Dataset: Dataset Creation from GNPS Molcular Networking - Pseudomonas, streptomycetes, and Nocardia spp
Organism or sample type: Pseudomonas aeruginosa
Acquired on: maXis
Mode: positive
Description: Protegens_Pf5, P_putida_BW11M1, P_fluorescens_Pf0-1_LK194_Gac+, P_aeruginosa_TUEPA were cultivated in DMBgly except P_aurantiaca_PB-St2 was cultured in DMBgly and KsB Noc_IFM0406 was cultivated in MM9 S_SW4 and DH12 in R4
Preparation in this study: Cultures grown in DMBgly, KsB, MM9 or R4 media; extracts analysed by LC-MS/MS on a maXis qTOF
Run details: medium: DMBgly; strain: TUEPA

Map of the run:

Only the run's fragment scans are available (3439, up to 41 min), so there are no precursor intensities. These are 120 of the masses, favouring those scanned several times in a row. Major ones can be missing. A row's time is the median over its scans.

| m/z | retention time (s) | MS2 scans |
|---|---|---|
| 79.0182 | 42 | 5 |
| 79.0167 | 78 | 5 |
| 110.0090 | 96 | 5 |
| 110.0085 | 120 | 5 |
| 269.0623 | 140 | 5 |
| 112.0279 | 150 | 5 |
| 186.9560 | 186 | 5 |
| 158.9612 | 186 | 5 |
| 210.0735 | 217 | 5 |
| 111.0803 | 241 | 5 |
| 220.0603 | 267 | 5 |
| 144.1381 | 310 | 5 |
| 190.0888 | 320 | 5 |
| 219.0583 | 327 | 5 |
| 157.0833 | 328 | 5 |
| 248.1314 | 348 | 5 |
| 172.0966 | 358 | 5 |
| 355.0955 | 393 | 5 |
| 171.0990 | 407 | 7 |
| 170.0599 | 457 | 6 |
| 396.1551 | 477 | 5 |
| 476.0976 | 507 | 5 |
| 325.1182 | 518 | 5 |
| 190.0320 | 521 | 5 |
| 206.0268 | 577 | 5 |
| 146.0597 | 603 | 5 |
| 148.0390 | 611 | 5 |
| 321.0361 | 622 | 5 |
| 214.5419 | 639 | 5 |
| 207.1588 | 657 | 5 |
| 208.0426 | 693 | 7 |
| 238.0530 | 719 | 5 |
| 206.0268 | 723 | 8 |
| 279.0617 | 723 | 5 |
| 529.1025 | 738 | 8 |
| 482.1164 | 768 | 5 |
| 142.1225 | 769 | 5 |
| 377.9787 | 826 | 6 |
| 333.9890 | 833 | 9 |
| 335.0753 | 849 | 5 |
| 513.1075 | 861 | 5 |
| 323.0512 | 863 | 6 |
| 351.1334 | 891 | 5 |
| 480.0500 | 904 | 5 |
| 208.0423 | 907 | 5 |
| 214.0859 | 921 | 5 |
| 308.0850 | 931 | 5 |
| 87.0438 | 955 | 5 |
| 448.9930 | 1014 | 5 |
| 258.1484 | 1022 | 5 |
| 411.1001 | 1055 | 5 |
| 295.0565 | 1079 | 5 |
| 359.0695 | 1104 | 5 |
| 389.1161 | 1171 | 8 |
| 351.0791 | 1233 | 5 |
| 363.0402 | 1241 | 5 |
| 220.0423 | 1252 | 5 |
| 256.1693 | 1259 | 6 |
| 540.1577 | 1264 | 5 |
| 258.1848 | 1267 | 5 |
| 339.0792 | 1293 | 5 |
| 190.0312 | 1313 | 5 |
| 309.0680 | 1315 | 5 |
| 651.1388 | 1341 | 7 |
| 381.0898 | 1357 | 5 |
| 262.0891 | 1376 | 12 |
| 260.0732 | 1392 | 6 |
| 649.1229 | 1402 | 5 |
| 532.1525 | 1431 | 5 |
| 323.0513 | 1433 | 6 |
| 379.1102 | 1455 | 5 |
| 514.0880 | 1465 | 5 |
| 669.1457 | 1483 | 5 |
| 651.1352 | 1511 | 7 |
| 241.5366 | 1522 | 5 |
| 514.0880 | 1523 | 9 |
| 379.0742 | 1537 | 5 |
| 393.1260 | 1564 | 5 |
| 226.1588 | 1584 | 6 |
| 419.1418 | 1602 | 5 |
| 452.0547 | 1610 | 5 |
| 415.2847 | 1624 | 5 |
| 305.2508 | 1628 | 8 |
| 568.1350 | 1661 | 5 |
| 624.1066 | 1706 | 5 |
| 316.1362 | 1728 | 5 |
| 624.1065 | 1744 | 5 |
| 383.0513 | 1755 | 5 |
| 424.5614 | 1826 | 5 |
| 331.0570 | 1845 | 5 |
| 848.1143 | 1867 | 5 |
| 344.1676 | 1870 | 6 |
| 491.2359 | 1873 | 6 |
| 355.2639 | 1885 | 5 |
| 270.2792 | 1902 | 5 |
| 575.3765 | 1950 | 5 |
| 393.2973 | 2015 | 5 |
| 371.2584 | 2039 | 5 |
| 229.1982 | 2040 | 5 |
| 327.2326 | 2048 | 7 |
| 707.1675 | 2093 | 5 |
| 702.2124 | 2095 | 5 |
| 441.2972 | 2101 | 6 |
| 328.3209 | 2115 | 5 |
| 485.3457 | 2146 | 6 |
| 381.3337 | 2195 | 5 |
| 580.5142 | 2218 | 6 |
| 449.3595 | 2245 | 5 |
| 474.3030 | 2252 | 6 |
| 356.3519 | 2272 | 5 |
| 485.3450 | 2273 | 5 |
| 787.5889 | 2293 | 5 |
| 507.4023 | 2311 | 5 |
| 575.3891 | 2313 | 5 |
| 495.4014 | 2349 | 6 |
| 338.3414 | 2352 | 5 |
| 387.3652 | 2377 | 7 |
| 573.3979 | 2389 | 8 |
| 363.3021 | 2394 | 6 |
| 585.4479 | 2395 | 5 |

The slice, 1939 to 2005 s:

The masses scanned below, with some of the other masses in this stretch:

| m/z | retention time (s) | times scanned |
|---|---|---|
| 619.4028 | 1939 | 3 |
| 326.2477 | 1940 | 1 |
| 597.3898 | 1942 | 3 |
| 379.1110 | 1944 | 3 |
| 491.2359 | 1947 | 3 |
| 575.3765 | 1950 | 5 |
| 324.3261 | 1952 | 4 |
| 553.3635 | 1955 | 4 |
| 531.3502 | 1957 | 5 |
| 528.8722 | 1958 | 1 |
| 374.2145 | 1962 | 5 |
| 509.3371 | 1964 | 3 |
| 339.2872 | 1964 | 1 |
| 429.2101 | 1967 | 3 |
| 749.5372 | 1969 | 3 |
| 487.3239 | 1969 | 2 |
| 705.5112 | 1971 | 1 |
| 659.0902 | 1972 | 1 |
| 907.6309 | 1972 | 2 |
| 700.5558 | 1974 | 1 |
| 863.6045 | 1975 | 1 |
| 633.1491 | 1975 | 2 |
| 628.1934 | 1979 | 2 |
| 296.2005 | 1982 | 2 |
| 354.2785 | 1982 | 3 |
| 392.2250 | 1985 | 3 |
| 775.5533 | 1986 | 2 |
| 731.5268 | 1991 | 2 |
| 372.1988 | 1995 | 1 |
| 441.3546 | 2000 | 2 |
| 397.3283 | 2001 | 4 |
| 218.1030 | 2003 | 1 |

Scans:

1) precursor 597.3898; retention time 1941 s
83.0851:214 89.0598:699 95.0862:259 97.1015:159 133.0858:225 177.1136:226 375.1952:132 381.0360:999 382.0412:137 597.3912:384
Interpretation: Fragments with one fitting formula: 133.0858 C6H13O3+, 97.1015 C7H13+, 95.0862 C7H11+, 89.0598 C4H9O2+, 83.0851 C6H11+.

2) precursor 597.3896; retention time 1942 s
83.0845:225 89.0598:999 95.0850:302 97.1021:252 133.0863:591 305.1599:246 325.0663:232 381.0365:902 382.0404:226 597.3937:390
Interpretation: Fragments with one fitting formula: 133.0863 C6H13O3+, 95.0850 C7H11+, 89.0598 C4H9O2+.

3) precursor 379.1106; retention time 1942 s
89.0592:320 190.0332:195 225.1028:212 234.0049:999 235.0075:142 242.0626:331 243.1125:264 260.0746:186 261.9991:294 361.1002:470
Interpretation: Mass differences fit H2O to 361.1002. Fragments with one fitting formula: 89.0592 C4H9O2+.

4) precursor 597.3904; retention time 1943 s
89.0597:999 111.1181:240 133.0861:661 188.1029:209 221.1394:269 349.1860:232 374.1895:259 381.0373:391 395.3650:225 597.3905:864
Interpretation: Fragments with one fitting formula: 133.0861 C6H13O3+, 89.0597 C4H9O2+.

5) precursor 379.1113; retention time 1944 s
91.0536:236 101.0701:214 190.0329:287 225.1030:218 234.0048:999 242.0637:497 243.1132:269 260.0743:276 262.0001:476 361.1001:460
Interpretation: Not annotated.

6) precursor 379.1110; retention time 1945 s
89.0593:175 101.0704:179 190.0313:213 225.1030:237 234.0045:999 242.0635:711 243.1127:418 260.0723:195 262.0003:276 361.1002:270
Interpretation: Mass differences fit H2O to 361.1002. Fragments with one fitting formula: 89.0593 C4H9O2+.

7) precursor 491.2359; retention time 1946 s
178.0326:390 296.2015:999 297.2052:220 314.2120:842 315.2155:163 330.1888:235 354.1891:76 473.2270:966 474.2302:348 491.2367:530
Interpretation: Mass differences fit H2O to 473.2270. Formula candidates: C23H36N2NaO8+ 0.84. If right, neutral C23H36N2O8, [M+Na]+. Under C23H36N2NaO8+: peaks explained: 473.2270 C23H34N2NaO7+, 354.1891 C16H29NNaO6+, 330.1888 C14H29NNaO6+, 314.2120 C20H28NO2+, 296.2015 C20H26NO+, 178.0326 C3H9NNaO6+.

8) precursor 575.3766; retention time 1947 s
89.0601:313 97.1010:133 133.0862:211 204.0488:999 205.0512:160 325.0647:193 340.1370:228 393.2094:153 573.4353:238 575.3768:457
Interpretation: The ion is C28H56NaO10+. This scan alone may not settle the call.

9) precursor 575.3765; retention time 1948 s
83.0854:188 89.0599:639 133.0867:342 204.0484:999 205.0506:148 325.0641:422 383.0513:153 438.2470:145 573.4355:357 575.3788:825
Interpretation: The ion is C28H56NaO10+. This scan alone may not settle the call.

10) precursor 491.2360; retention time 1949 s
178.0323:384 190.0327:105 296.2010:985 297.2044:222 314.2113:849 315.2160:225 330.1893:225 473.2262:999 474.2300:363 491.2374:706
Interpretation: Mass differences fit H2O to 473.2262. Formula candidates: C23H36N2NaO8+ 0.17.

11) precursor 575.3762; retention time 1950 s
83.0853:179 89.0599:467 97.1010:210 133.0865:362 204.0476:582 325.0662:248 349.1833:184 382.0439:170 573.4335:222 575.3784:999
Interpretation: The ion is C28H56NaO10+. This scan alone may not settle the call.

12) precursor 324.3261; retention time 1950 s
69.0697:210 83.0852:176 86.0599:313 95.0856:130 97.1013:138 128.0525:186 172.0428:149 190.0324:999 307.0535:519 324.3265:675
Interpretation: Tentative composition C21H42NO+. This scan alone may not settle the call.

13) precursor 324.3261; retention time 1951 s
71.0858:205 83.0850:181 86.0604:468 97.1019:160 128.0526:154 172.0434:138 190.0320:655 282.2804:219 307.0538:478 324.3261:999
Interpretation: Tentative composition C21H42NO+.
Annotated peaks: 324.3261 precursor | 282.2804 C18H36NO+ loss of C3H6 | 97.1019 C7H13+ | 86.0604 C4H8NO+ | 83.0850 C6H11+ | 71.0858 C5H11+

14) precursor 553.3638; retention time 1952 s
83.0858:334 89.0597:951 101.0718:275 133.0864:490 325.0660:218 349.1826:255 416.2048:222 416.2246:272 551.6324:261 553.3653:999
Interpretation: Fragments with one fitting formula: 133.0864 C6H13O3+, 89.0597 C4H9O2+, 83.0858 C6H11+.

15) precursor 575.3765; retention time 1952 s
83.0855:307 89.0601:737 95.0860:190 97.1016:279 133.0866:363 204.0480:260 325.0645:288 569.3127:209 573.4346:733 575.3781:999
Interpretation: Tentative composition C28H56NaO10+. This scan alone may not settle the call.

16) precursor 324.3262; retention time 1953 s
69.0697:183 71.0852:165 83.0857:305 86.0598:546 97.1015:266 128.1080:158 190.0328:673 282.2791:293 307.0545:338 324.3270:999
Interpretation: Tentative composition C21H42NO+.
Annotated peaks: 324.3270 precursor | 282.2791 C18H36NO+ loss of C3H6 | 128.1080 C7H14NO+ | 97.1015 C7H13+ | 86.0598 C4H8NO+ | 83.0857 C6H11+ | 71.0852 C5H11+ | 69.0697 C5H9+

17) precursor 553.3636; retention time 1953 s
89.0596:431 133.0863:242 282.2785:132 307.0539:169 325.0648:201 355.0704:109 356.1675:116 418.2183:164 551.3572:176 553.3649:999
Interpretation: Fragments with one fitting formula: 133.0863 C6H13O3+, 89.0596 C4H9O2+.

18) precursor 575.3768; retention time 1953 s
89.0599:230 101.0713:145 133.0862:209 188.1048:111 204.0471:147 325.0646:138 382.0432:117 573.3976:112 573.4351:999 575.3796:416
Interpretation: Tentative composition C28H56NaO10+. This scan alone may not settle the call.

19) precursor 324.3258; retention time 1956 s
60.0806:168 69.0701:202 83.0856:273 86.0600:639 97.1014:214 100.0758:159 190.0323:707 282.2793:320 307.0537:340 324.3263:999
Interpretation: The ion is C21H42NO+. Class: Fatty Acyls.
Annotated peaks: 324.3263 precursor | 282.2793 C18H36NO+ loss of C3H6 | 100.0758 C5H10NO+ | 97.1014 C7H13+ | 86.0600 C4H8NO+ | 83.0856 C6H11+ | 69.0701 C5H9+ | 60.0806 C3H10N+

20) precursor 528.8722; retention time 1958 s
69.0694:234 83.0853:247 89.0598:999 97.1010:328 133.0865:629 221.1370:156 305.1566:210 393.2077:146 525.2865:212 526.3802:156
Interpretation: Fragments with one fitting formula: 133.0865 C6H13O3+, 97.1010 C7H13+, 89.0598 C4H9O2+, 83.0853 C6H11+, 69.0694 C5H9+.

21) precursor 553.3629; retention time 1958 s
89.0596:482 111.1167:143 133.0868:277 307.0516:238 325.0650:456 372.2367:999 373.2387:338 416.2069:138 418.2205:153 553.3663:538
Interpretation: Fragments with one fitting formula: 111.1167 C8H15+, 89.0596 C4H9O2+.

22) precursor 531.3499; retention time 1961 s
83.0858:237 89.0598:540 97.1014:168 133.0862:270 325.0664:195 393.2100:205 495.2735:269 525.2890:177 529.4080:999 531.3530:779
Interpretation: Fragments with one fitting formula: 133.0862 C6H13O3+, 97.1014 C7H13+, 89.0598 C4H9O2+, 83.0858 C6H11+.

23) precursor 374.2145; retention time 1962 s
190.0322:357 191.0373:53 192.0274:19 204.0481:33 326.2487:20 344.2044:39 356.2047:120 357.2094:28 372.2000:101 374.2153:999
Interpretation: Formula only (level 4): C22H31NO2S, [M+H]+.
Annotated peaks: 374.2153 precursor | 356.2047 C22H30NOS+ loss of H2O | 344.2044 C21H30NOS+ loss of CH2O | 326.2487 C22H32NO+ loss of OS | 204.0481 C11H10NOS+

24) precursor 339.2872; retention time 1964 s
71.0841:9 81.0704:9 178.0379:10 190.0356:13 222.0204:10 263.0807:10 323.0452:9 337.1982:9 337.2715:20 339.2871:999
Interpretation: Tentative composition C19H40NaO3+. Another ion of the same compound would help confirm this.

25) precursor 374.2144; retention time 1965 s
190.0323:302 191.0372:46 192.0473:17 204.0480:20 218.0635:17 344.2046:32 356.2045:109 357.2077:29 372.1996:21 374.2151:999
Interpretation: Mass differences fit H2O to 356.2045, CH2O to 344.2046. Formula candidates: C16H33NNaO7+ 0.72; C22H32NO2S+ 0.25. If right, neutral C16H33NO7, [M+Na]+. Under C16H33NNaO7+: assigned product ions: 356.2045 C16H31NNaO6+, 344.2046 C15H31NNaO6+, 218.0635 C6H13NNaO6+, 204.0480 C5H11NNaO6+, 192.0473 C4H11NNaO6+.

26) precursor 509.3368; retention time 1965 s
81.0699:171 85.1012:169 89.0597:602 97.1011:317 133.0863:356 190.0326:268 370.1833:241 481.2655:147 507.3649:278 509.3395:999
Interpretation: Fragments with one fitting formula: 133.0863 C6H13O3+, 97.1011 C7H13+, 89.0597 C4H9O2+, 85.1012 C6H13+, 81.0699 C6H9+.

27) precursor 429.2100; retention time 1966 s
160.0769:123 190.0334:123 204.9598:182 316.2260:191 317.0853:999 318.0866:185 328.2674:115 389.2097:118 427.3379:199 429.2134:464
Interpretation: Not annotated.

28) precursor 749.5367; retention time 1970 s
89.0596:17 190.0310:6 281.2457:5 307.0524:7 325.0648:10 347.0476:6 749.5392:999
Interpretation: Tentative composition C38H78NaO12+. Another ion of the same compound would help confirm this.

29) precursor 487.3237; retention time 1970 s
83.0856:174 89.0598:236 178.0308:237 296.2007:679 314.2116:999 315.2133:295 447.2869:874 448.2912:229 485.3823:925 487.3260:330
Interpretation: Fragments with one fitting formula: 89.0598 C4H9O2+, 83.0856 C6H11+.

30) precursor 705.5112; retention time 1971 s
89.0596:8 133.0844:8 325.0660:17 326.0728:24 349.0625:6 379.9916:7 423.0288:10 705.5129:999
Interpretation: The ion is C36H74NaO11+. Another ion of the same compound would help confirm this.

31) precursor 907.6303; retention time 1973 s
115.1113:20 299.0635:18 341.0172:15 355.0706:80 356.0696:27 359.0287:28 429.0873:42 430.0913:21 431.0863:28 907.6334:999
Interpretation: Unknown.

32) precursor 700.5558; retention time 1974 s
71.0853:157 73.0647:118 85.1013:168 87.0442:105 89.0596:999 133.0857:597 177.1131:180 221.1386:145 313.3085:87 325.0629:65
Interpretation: Ion C36H78NO11+, likely [M+NH4]+ of C36H74O11; structure open. Class: Organooxygen compounds.
Annotated peaks: 221.1386 C10H21O5+ | 177.1131 C8H17O4+ | 133.0857 C6H13O3+ | 89.0596 C4H9O2+ | 87.0442 C4H7O2+ | 85.1013 C6H13+ | 73.0647 C4H9O+ | 71.0853 C5H11+
Chance of each structure for C36H74O11 [M+NH4]+: CCCCCCCCCCCCCCCCOCCOCCOCCOCCOCCOCCOCCOCCOCCOCCO: 0.50 | none of these: 0.50

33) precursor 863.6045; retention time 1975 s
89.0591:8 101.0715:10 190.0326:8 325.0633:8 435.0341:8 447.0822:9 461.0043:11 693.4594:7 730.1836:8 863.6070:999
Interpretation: Tentative composition C44H88NaO14+. Another ion of the same compound would help confirm this.

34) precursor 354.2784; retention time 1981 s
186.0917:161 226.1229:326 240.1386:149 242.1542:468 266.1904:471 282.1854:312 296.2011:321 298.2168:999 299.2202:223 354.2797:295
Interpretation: Ion C24H36NO+, likely [M+H]+ of C24H35NO; structure open.
Annotated peaks: 354.2797 precursor | 298.2168 C20H28NO+ loss of C4H8 | 296.2011 C20H26NO+ loss of C4H10 | 282.1854 C19H24NO+ loss of C5H12 | 266.1904 C19H24N+ loss of C5H12O | 242.1542 C16H20NO+ | 240.1386 C16H18NO+ | 226.1229 C15H16NO+ | 186.0917 C12H12NO+

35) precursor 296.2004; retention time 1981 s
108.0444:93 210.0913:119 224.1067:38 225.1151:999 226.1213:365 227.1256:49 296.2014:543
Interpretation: The ion is C20H26NO+.
Annotated peaks: 296.2014 precursor | 225.1151 C15H15NO+• | 210.0913 C14H12NO+ loss of C6H14 | 108.0444 C6H6NO+

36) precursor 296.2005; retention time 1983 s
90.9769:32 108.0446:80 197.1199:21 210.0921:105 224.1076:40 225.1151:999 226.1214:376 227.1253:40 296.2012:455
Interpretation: The ion is C20H26NO+.
Annotated peaks: 296.2012 precursor | 225.1151 C15H15NO+• | 224.1076 C15H14NO+ loss of C5H12 | 210.0921 C14H12NO+ loss of C6H14 | 108.0446 C6H6NO+

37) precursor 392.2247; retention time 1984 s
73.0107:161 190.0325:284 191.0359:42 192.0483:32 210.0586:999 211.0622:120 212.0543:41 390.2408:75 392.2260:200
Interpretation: Tentative composition C22H34NO3S+.
Annotated peaks: 392.2260 precursor | 210.0586 C10H12NO2S+ | 73.0107 C3H5S+

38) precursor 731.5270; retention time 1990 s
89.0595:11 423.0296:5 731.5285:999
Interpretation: Tentatively CCCCCCCCC=CCCCCCCCCOCCOCCOCCOCCOCCOCCOCCOCCOCCOCCO or a related isomer (C38H76O11, [M+Na]+). Another ion of the same compound would help confirm this.

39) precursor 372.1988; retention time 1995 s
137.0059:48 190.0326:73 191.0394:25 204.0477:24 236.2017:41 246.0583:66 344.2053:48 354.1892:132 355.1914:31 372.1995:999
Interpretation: Mass differences fit H2O to 354.1892, CO to 344.2053. Formula candidates: C22H30NO2S+ 0.89. If right, neutral C22H29NO2S, [M+H]+. Under C22H30NO2S+: fragments: 354.1892 C22H28NOS+, 344.2053 C21H30NOS+, 246.0583 C13H12NO2S+, 236.2017 C15H26NO+, 204.0477 C11H10NOS+, 137.0059 C7H5OS+.

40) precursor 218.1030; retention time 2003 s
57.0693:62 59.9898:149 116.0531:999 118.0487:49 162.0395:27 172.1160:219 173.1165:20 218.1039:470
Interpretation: Ion C10H20NS2+, likely [M+H]+ of C10H19NS2; structure open.
Annotated peaks: 218.1039 precursor | 172.1160 C9H18NS+ loss of CH2S | 116.0531 C5H10NS+ | 59.9898 CH2NS+ | 57.0693 C4H9+

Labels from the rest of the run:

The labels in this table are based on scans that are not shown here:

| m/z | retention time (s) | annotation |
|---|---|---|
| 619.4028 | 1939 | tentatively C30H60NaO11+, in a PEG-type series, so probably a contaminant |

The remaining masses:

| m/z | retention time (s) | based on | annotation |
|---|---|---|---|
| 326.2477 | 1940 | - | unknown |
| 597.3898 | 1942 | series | probably an ethoxylated polymer, one of a series with steps of C2H4O |
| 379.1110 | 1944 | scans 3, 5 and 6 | unknown |
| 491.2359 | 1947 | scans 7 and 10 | unknown |
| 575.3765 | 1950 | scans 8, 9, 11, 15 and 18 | probably C28H56NaO10+, in a PEG-type series, so probably a contaminant |
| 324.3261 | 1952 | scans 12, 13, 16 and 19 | tentatively C21H42NO+ |
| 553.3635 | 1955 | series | probably an ethoxylated polymer, one of a series with steps of C2H4O |
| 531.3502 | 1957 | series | probably an ethoxylated polymer, one of a series with steps of C2H4O |
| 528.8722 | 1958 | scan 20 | unknown |
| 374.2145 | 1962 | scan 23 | probably C22H31NO2S [M+H]+ |
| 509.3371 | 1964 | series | probably an ethoxylated polymer, one of a series with steps of C2H4O |
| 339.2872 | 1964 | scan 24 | tentatively C19H40NaO3+ |
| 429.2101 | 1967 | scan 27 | unknown |
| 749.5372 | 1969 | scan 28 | tentatively C38H78NaO12+ |
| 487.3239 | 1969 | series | probably an ethoxylated polymer, one of a series with steps of C2H4O |
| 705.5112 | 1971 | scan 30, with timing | probably [M+Na]+ of the molecule that gives 700.5558 (C36H74O11) |
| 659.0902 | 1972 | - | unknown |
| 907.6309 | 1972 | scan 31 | unknown |
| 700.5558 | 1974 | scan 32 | probably C36H74O11 [M+NH4]+ |
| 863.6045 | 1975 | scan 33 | tentatively C44H88NaO14+ |
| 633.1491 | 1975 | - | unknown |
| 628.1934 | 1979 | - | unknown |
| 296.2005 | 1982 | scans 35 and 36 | C20H26NO+ |
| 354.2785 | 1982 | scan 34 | probably C24H35NO [M+H]+ |
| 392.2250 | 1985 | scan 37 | tentatively C22H34NO3S+ |
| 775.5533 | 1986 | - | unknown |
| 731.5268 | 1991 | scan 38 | tentatively CCCCCCCCC=CCCCCCCCCOCCOCCOCCOCCOCCOCCOCCOCCOCCOCCO or an isomer, C38H76O11 [M+Na]+, usually a lab contaminant |
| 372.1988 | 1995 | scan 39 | unknown |
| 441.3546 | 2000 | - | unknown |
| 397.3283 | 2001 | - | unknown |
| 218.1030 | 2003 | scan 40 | probably C10H19NS2 [M+H]+ |

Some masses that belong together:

- At 1974 s, 2 masses probably come from one molecule, C36H74O11: 700.5558 [M+NH4]+ and 705.5112 [M+Na]+.